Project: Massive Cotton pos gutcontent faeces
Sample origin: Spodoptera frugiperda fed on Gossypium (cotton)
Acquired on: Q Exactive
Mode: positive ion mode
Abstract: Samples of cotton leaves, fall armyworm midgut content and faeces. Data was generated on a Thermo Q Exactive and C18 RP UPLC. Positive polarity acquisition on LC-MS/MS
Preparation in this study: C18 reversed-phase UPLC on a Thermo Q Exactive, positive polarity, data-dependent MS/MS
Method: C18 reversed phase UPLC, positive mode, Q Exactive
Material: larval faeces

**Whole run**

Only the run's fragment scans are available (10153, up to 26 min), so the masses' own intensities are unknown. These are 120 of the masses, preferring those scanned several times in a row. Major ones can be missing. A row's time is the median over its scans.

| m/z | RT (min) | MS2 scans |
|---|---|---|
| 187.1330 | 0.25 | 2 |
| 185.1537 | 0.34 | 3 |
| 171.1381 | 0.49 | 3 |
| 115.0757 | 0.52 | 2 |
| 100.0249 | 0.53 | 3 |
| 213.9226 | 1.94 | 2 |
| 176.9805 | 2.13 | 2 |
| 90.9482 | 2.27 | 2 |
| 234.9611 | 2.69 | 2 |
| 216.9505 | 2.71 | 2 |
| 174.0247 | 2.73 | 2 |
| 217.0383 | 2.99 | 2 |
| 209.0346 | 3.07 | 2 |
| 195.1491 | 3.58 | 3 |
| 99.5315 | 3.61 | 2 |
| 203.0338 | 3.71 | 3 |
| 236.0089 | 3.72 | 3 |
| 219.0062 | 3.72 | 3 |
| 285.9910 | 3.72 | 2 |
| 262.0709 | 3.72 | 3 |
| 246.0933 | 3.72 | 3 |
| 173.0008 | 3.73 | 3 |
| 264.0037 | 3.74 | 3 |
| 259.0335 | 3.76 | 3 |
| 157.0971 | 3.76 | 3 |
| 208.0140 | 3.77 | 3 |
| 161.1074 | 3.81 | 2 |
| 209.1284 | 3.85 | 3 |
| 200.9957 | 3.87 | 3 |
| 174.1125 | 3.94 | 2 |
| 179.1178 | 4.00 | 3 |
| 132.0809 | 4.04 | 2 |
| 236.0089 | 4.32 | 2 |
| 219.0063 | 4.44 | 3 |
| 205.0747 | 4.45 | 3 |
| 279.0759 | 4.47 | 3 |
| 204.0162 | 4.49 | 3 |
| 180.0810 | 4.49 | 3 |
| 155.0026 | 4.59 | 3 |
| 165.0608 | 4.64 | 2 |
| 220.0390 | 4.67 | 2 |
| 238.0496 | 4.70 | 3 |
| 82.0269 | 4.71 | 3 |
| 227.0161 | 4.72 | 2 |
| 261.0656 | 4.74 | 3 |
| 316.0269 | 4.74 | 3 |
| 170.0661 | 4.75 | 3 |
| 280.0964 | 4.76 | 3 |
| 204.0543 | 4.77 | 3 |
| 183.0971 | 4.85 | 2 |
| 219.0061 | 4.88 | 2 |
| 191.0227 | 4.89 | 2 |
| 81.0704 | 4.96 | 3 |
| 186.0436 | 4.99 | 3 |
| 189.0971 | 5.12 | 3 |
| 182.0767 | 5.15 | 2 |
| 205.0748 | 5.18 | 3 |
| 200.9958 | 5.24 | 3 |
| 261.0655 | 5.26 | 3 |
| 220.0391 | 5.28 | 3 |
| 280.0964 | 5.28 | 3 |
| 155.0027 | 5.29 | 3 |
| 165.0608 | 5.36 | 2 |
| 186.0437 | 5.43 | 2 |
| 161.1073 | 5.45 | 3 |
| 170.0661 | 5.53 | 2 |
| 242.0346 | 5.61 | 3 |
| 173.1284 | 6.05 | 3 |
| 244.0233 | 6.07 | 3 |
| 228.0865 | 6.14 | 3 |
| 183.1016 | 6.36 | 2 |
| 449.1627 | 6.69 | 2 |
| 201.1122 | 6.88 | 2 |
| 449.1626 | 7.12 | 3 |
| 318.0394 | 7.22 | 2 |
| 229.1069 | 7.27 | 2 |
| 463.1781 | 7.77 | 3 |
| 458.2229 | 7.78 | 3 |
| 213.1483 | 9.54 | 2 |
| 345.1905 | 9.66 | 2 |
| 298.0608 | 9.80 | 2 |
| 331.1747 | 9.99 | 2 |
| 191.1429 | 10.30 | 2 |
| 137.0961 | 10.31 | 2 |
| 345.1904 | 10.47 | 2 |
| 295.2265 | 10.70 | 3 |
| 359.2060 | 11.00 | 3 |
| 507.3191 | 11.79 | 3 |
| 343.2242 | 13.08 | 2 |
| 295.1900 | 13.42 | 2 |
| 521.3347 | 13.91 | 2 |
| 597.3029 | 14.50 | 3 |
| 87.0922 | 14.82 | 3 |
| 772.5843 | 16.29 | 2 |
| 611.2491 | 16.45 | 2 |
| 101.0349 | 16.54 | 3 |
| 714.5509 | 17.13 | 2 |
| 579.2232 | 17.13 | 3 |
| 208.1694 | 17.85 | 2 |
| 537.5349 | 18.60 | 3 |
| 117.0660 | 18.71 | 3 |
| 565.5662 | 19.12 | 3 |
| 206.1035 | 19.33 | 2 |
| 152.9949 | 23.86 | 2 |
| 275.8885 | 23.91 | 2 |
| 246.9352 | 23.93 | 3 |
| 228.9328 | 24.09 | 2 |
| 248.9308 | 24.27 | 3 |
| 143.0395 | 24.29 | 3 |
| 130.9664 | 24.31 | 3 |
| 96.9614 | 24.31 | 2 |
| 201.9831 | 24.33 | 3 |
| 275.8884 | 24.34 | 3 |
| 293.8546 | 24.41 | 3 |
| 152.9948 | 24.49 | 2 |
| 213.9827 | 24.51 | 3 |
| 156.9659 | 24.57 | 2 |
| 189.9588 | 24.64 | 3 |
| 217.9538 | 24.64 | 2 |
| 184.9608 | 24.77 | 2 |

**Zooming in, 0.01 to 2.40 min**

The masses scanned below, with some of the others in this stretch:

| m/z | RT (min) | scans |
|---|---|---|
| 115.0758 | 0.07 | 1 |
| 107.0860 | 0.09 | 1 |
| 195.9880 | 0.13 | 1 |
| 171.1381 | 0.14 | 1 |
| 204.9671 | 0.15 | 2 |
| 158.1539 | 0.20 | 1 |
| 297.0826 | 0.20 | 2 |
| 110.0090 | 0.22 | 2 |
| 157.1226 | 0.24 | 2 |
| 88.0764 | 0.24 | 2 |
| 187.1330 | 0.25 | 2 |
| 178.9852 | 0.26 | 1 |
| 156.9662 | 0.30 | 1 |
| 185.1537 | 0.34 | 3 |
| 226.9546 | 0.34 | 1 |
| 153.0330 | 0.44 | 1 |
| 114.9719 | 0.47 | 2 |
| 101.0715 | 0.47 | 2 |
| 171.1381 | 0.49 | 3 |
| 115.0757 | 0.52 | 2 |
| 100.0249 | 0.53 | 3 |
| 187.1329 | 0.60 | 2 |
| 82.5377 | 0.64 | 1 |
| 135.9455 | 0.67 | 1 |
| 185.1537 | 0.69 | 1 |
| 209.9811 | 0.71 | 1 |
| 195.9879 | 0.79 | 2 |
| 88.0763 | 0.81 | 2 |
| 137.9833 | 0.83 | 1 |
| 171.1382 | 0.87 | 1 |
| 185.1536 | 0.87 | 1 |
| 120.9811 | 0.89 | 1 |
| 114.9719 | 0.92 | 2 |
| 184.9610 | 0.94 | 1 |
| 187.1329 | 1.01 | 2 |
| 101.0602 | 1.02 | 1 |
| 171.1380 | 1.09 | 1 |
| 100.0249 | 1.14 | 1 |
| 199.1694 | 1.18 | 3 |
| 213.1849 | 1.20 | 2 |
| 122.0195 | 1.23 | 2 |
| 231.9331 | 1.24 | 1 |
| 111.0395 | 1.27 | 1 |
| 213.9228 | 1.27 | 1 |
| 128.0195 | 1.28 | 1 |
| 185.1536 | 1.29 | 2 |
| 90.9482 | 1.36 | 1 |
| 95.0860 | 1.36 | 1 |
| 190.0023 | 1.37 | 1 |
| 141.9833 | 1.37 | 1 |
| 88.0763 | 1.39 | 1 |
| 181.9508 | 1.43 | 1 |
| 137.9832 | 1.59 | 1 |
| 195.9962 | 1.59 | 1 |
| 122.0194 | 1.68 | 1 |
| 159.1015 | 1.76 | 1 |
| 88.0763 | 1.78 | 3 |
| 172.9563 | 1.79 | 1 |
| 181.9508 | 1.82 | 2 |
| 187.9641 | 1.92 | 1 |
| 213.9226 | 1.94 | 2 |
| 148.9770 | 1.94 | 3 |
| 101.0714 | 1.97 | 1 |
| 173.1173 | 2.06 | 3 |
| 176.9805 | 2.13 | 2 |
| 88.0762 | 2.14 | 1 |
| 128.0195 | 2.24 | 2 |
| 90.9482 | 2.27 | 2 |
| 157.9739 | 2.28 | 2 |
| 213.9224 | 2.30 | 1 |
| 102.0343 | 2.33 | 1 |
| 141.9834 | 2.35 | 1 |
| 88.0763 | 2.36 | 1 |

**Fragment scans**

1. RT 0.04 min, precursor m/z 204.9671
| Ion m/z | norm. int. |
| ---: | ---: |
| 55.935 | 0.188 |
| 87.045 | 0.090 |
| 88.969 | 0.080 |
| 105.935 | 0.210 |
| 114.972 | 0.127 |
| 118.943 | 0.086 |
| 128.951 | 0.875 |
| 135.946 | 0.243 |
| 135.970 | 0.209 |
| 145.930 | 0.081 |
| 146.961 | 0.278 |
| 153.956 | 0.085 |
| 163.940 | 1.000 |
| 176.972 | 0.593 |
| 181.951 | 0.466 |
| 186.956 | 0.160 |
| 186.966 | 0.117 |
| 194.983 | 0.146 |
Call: Likely inorganic or metal-containing ion. (p = 0.80)

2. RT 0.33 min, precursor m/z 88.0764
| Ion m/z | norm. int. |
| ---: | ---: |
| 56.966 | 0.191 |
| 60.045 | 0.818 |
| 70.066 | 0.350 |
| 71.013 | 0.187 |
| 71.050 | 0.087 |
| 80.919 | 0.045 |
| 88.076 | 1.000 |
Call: C4H10NO+; most likely C4H9NO as [M+H]+. No structure assigned. (p = 0.91).
Fragment ions: 88.076: precursor; 71.050: C4H7O+ (NH3 lost); 70.066: C4H8N+ (H2O lost); 60.045: C2H6NO+ (C2H4 lost)
Structure candidates for C4H9NO [M+H]+, most likely first: N-ethylacetamide, CCNC(C)=O 0.43; 3-methylazetidin-2-ol, CC1CNC1O 0.06; 1-methylazetidin-2-ol, CN1CCC1O 0.06; 2-methylazetidin-2-ol, CC1(O)CCN1 0.04; something else 0.41

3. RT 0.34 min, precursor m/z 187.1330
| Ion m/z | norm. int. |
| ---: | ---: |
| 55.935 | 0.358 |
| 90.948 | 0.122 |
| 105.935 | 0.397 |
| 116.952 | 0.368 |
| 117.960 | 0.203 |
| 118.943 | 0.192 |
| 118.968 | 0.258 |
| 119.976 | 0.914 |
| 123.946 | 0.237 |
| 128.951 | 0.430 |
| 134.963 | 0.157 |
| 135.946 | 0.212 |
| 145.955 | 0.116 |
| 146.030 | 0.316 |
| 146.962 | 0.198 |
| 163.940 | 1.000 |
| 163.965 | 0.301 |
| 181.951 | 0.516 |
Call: Likely inorganic or metal-containing ion. (p = 0.80)

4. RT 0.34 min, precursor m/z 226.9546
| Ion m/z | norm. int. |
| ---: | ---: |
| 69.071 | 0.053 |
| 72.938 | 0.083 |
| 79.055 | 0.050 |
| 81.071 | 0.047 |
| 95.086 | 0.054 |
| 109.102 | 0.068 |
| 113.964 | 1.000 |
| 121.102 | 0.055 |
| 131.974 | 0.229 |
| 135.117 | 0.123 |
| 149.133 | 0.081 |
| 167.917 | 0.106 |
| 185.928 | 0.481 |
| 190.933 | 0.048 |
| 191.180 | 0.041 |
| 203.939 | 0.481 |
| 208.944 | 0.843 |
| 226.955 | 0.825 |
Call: Likely salt cluster ion. (p = 0.80)

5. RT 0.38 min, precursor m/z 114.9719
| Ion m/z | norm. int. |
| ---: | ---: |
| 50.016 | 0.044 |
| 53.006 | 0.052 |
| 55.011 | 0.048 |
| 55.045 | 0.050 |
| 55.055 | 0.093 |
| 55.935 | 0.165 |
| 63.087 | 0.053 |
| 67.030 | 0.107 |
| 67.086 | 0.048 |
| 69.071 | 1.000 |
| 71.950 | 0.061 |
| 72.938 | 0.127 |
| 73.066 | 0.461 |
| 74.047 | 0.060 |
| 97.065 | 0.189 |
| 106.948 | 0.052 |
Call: No formula scored well. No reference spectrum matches.

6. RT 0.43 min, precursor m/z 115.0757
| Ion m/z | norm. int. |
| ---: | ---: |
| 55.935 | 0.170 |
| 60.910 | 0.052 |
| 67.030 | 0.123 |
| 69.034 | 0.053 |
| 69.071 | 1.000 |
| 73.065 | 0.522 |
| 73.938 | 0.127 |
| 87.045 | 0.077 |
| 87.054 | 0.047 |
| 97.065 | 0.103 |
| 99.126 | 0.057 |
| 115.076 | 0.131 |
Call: C6H11O2+; most likely C6H10O2 as [M+H]+. No structure assigned. (p = 0.90).
Fragment ions: 115.076: precursor; 97.065: C6H9O+ (H2O lost); 87.045: C4H7O2+ (C2H4 lost); 73.065: C4H9O+ (C2H2O lost); 69.071: C5H9+ (CH2O2 lost); 69.034: C4H5O+ (C2H6O lost)
Structure candidates for C6H10O2 [M+H]+, most likely first: Caprolactone, O=C1CCCCCO1 0.21; 5-Hexanolide, CC1CCCC(=O)O1 0.07; Gamma-Caprolactone, CCC1CCC(=O)O1 0.05; something else 0.67

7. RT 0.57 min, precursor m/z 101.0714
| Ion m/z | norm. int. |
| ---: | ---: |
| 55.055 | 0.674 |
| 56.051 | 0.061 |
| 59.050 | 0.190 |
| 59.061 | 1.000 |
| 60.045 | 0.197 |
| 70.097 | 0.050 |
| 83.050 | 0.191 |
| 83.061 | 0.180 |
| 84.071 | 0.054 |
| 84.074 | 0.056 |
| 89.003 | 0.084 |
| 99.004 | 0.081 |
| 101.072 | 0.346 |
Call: C4H9N2O+; most likely C4H8N2O as [M+H]+. No structure assigned. (p = 0.96).
Fragment ions: 101.072: precursor; 83.061: C4H7N2+ (H2O lost); 60.045: C2H6NO+ (C2H3N lost); 59.061: C2H7N2+ (C2H2O lost); 59.050: C3H7O+ (CH2N2 lost); 56.051: C3H6N+ (CH3NO lost)
Structure candidates for C4H8N2O [M+H]+, most likely first: N'-ethenylacetohydrazide, C=CNNC(C)=O 0.11; something else 0.89

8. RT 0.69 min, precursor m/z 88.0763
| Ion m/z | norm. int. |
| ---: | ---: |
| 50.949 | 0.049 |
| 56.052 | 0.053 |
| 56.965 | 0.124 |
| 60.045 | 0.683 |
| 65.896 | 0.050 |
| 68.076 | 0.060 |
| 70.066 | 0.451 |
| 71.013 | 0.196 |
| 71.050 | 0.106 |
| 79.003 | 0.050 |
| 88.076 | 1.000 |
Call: C4H10NO+; most likely C4H9NO as [M+H]+. No structure assigned. (p = 0.90).
Fragment ions: 88.076: precursor; 71.050: C4H7O+ (NH3 lost); 70.066: C4H8N+ (H2O lost); 60.045: C2H6NO+ (C2H4 lost)
Structure candidates for C4H9NO [M+H]+, most likely first: N-ethylacetamide, CCNC(C)=O 0.43; 3-methylazetidin-2-ol, CC1CNC1O 0.06; 1-methylazetidin-2-ol, CN1CCC1O 0.06; 2-methylazetidin-2-ol, CC1(O)CCN1 0.04; something else 0.41

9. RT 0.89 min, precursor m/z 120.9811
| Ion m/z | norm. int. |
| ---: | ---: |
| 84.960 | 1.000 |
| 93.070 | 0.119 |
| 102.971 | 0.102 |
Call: Likely inorganic or metal-containing ion. This scan alone may not settle the call. (p = 0.78)

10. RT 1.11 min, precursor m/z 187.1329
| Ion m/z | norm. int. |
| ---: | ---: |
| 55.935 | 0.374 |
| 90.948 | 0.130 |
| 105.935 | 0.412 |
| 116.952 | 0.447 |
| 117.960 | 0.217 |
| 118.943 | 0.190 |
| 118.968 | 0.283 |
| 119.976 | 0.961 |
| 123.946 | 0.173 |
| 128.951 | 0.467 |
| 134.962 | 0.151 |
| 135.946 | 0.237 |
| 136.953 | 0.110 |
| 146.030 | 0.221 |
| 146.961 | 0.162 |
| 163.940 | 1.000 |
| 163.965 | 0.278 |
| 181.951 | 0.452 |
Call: Likely inorganic or metal-containing ion. (p = 0.80)

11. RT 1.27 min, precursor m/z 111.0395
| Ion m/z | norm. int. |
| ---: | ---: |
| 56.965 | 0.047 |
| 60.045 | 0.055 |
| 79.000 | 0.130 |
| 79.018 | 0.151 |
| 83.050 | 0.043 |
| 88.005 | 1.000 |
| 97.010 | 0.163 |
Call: By mass alone: 60.045 C2H6NO+. No formula scored well. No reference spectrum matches.

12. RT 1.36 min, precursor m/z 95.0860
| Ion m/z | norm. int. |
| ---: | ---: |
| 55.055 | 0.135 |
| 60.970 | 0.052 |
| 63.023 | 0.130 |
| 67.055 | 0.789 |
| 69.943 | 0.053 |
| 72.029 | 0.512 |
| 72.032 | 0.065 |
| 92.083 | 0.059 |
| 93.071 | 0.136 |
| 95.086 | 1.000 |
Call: Best ion formula, uncertain: C7H11+. (p = 0.90).
Fragment ions: 95.086: precursor; 67.055: C5H7+ (C2H4 lost); 55.055: C4H7+ (C3H4 lost)

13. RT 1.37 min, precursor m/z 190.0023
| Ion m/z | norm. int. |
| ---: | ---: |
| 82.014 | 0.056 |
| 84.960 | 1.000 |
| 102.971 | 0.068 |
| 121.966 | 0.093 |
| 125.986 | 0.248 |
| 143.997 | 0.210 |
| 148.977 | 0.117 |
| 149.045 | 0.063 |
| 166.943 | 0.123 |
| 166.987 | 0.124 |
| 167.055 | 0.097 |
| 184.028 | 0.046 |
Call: Likely inorganic or metal-containing ion. (p = 0.80)

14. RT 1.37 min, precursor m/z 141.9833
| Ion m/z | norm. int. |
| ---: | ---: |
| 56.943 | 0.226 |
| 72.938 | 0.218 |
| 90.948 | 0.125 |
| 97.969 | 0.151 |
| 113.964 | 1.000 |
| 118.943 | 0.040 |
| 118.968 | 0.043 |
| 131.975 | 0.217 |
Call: Likely inorganic or metal-containing ion. (p = 0.80)

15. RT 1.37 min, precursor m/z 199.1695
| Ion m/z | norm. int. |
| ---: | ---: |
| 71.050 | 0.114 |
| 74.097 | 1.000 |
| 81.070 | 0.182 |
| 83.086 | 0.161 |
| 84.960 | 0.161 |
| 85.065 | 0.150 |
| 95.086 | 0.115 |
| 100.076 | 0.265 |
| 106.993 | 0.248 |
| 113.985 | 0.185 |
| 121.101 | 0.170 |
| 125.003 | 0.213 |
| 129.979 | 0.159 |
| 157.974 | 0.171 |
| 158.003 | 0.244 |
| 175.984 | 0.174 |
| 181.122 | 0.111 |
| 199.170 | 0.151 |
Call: C12H23O2+; most likely C12H22O2 as [M+H]+. No structure assigned. Some main peaks are unassigned, so the spectrum may be mixed.

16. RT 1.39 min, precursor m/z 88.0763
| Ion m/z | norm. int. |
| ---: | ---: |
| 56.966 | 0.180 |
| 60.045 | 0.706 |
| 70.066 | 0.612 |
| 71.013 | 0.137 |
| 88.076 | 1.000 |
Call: C4H10NO+; most likely C4H9NO as [M+H]+. No structure assigned. (p = 0.91).
Fragment ions: 88.076: precursor; 70.066: C4H8N+ (H2O lost); 60.045: C2H6NO+ (C2H4 lost)
Structure candidates for C4H9NO [M+H]+, most likely first: N-ethylacetamide, CCNC(C)=O 0.43; 3-methylazetidin-2-ol, CC1CNC1O 0.06; 1-methylazetidin-2-ol, CN1CCC1O 0.06; 2-methylazetidin-2-ol, CC1(O)CCN1 0.04; something else 0.41

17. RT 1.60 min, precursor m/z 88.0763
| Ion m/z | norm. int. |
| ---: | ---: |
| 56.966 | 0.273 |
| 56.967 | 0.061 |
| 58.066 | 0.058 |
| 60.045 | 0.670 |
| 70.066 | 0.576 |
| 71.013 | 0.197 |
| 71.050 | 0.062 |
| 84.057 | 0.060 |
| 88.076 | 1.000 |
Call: C4H10NO+; most likely C4H9NO as [M+H]+. No structure assigned. (p = 0.91).
Fragment ions: 88.076: precursor; 71.050: C4H7O+ (NH3 lost); 70.066: C4H8N+ (H2O lost); 60.045: C2H6NO+ (C2H4 lost); 58.066: C3H8N+ (CH2O lost)
Structure candidates for C4H9NO [M+H]+, most likely first: N-ethylacetamide, CCNC(C)=O 0.43; 3-methylazetidin-2-ol, CC1CNC1O 0.06; 1-methylazetidin-2-ol, CN1CCC1O 0.06; 2-methylazetidin-2-ol, CC1(O)CCN1 0.04; something else 0.41

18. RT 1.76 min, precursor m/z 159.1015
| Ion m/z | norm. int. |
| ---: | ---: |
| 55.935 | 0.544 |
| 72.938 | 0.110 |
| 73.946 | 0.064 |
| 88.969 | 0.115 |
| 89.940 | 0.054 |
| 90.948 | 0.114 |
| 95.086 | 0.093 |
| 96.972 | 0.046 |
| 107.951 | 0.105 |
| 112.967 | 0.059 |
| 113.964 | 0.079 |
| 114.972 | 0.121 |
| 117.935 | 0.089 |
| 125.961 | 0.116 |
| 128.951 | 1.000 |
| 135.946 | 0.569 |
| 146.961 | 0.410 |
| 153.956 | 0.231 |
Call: Likely inorganic or metal-containing ion. (p = 0.80)

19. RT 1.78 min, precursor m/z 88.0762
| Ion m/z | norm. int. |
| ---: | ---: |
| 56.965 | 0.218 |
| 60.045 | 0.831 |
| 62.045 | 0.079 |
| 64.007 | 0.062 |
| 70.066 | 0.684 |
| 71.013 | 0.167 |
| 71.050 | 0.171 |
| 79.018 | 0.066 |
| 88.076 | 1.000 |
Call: C4H10NO+; most likely C4H9NO as [M+H]+. No structure assigned. (p = 0.91).
Fragment ions: 88.076: precursor; 71.050: C4H7O+ (NH3 lost); 70.066: C4H8N+ (H2O lost); 60.045: C2H6NO+ (C2H4 lost)
Structure candidates for C4H9NO [M+H]+, most likely first: N-ethylacetamide, CCNC(C)=O 0.43; 3-methylazetidin-2-ol, CC1CNC1O 0.06; 1-methylazetidin-2-ol, CN1CCC1O 0.06; 2-methylazetidin-2-ol, CC1(O)CCN1 0.04; something else 0.41

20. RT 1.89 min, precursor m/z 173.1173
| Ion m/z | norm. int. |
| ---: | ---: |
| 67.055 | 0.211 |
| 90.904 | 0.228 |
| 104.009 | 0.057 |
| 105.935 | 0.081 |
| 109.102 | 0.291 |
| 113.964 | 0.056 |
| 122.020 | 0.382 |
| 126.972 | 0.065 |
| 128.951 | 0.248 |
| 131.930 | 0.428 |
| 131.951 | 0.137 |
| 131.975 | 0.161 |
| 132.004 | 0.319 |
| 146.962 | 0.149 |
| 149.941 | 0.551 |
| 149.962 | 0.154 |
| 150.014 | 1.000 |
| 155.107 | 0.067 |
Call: Best ion formula, uncertain: C9H17O3+. Another ion of the same compound would help confirm this. Some main peaks are unassigned, so the spectrum may be mixed.

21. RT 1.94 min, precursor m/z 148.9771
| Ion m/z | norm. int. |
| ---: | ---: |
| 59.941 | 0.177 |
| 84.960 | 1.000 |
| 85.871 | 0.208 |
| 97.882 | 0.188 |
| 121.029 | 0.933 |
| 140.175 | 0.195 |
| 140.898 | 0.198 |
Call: Likely inorganic or metal-containing ion. (p = 0.65)

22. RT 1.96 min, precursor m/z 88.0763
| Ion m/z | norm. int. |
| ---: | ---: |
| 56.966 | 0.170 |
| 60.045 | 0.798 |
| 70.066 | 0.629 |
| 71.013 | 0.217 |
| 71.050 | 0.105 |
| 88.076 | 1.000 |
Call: C4H10NO+; most likely C4H9NO as [M+H]+. No structure assigned. (p = 0.91).
Fragment ions: 88.076: precursor; 71.050: C4H7O+ (NH3 lost); 70.066: C4H8N+ (H2O lost); 60.045: C2H6NO+ (C2H4 lost)
Structure candidates for C4H9NO [M+H]+, most likely first: N-ethylacetamide, CCNC(C)=O 0.43; 3-methylazetidin-2-ol, CC1CNC1O 0.06; 1-methylazetidin-2-ol, CN1CCC1O 0.06; 2-methylazetidin-2-ol, CC1(O)CCN1 0.04; something else 0.41

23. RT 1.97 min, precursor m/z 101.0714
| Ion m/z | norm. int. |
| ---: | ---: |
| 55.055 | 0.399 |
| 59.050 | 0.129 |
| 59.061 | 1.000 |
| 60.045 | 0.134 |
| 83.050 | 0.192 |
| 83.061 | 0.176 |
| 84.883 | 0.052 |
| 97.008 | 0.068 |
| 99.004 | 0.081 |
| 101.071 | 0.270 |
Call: C4H9N2O+; most likely C4H8N2O as [M+H]+. No structure assigned. (p = 0.96).
Fragment ions: 101.071: precursor; 83.061: C4H7N2+ (H2O lost); 60.045: C2H6NO+ (C2H3N lost); 59.061: C2H7N2+ (C2H2O lost); 59.050: C3H7O+ (CH2N2 lost)
Structure candidates for C4H8N2O [M+H]+, most likely first: N'-ethenylacetohydrazide, C=CNNC(C)=O 0.11; something else 0.89

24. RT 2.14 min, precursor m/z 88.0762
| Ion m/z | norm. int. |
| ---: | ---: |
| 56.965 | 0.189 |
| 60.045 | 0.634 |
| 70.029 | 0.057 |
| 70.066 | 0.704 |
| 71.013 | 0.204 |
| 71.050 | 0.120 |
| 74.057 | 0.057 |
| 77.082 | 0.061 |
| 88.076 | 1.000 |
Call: C4H10NO+; most likely C4H9NO as [M+H]+. No structure assigned. (p = 0.91).
Fragment ions: 88.076: precursor; 71.050: C4H7O+ (NH3 lost); 70.066: C4H8N+ (H2O lost); 60.045: C2H6NO+ (C2H4 lost)
Structure candidates for C4H9NO [M+H]+, most likely first: N-ethylacetamide, CCNC(C)=O 0.43; 3-methylazetidin-2-ol, CC1CNC1O 0.06; 1-methylazetidin-2-ol, CN1CCC1O 0.06; 2-methylazetidin-2-ol, CC1(O)CCN1 0.04; something else 0.41

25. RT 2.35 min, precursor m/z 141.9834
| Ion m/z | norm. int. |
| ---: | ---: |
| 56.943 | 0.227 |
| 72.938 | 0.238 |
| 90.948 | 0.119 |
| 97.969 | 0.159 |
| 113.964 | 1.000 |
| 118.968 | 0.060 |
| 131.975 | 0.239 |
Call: Likely inorganic or metal-containing ion. (p = 0.80)

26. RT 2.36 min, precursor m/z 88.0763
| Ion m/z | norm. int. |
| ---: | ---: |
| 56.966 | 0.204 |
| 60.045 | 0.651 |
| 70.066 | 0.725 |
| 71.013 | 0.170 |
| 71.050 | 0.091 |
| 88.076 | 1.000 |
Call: C4H10NO+; most likely C4H9NO as [M+H]+. No structure assigned. (p = 0.91).
Fragment ions: 88.076: precursor; 71.050: C4H7O+ (NH3 lost); 70.066: C4H8N+ (H2O lost); 60.045: C2H6NO+ (C2H4 lost)
Structure candidates for C4H9NO [M+H]+, most likely first: N-ethylacetamide, CCNC(C)=O 0.43; 3-methylazetidin-2-ol, CC1CNC1O 0.06; 1-methylazetidin-2-ol, CN1CCC1O 0.06; 2-methylazetidin-2-ol, CC1(O)CCN1 0.04; something else 0.41

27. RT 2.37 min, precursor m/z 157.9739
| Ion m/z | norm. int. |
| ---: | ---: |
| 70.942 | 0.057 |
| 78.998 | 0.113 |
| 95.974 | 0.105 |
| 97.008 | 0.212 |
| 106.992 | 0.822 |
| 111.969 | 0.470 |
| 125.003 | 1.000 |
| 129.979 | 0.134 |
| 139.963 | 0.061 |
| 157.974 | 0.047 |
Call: Neutral losses: CO to 129.979, CH2O2 to 111.969. No formula scored well. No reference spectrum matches.

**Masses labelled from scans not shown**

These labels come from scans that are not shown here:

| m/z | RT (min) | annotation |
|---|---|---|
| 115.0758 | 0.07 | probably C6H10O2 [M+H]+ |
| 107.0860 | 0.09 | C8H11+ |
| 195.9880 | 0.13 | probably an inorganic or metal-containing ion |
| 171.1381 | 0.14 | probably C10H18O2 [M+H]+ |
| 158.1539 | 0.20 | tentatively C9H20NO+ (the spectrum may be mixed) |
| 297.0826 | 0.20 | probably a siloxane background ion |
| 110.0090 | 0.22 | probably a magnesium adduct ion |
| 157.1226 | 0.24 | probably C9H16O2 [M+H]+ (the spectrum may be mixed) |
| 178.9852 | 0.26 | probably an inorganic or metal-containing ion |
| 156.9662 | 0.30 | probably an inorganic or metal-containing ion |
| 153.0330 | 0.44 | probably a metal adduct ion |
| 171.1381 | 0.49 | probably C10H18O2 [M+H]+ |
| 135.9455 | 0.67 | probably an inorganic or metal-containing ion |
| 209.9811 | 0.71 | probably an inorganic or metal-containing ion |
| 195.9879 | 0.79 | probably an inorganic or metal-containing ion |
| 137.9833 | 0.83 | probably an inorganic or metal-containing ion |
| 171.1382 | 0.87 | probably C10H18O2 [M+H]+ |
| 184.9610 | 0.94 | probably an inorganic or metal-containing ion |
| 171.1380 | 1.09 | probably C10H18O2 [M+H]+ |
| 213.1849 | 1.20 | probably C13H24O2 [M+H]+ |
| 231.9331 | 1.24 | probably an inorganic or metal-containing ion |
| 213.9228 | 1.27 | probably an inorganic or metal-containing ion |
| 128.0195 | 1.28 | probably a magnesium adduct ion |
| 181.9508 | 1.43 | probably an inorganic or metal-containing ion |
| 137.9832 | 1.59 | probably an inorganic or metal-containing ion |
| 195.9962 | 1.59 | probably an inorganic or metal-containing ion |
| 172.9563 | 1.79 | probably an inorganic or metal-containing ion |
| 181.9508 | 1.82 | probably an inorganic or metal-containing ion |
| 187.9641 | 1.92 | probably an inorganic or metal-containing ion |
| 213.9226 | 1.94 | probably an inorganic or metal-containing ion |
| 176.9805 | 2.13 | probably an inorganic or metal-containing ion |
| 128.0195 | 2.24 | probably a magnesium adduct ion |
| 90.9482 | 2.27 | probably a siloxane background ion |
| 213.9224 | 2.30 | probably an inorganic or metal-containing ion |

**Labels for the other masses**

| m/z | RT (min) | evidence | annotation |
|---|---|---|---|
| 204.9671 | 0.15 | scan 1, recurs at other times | probably an inorganic or metal-containing ion (perhaps background, or a peak's tail) |
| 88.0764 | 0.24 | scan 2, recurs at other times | probably C4H9NO [M+H]+ (perhaps background, or a peak's tail) |
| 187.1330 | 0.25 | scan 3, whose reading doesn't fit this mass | not assigned |
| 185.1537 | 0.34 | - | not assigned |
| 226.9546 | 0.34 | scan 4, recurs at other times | probably a salt cluster ion (perhaps background, or a peak's tail) |
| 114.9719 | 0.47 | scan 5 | not assigned |
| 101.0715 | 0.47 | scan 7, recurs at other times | probably C4H8N2O [M+H]+ (perhaps background, or a peak's tail) |
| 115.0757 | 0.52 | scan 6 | probably C6H10O2 [M+H]+ |
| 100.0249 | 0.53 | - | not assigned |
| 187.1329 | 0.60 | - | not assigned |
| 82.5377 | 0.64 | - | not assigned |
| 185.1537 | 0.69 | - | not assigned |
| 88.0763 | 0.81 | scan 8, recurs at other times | probably C4H9NO [M+H]+ (perhaps background, or a peak's tail) |
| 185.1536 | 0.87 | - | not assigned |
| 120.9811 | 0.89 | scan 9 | probably an inorganic or metal-containing ion |
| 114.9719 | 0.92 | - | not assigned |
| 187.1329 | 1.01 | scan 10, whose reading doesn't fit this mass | not assigned |
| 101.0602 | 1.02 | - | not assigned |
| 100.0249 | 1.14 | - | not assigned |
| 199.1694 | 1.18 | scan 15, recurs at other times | probably C12H22O2 [M+H]+ (the spectrum may be mixed) (perhaps background, or a peak's tail) |
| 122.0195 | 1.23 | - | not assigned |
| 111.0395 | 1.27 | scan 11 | not assigned |
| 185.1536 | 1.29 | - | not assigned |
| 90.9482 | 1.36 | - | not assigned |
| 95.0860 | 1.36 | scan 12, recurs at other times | tentatively C7H11+ (perhaps background, or a peak's tail) |
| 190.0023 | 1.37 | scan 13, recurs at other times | probably an inorganic or metal-containing ion (perhaps background, or a peak's tail) |
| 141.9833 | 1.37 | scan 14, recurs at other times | probably an inorganic or metal-containing ion (perhaps background, or a peak's tail) |
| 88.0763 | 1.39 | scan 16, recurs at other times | probably C4H9NO [M+H]+ (perhaps background, or a peak's tail) |
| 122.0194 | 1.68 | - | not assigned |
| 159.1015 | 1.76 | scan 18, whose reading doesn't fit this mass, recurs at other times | not assigned (perhaps background, or a peak's tail) |
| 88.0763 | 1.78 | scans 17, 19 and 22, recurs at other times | probably C4H9NO [M+H]+ (perhaps background, or a peak's tail) |
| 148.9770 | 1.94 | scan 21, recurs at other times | probably an inorganic or metal-containing ion (perhaps background, or a peak's tail) |
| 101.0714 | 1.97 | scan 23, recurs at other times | probably C4H8N2O [M+H]+ (perhaps background, or a peak's tail) |
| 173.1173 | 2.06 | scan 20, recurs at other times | tentatively C9H17O3+ (the spectrum may be mixed) (perhaps background, or a peak's tail) |
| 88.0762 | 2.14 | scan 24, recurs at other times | probably C4H9NO [M+H]+ (perhaps background, or a peak's tail) |
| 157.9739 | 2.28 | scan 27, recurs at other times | not assigned (perhaps background, or a peak's tail) |
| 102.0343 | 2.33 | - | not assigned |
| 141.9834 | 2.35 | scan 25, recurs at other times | probably an inorganic or metal-containing ion (perhaps background, or a peak's tail) |
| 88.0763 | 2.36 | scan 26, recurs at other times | probably C4H9NO [M+H]+ (perhaps background, or a peak's tail) |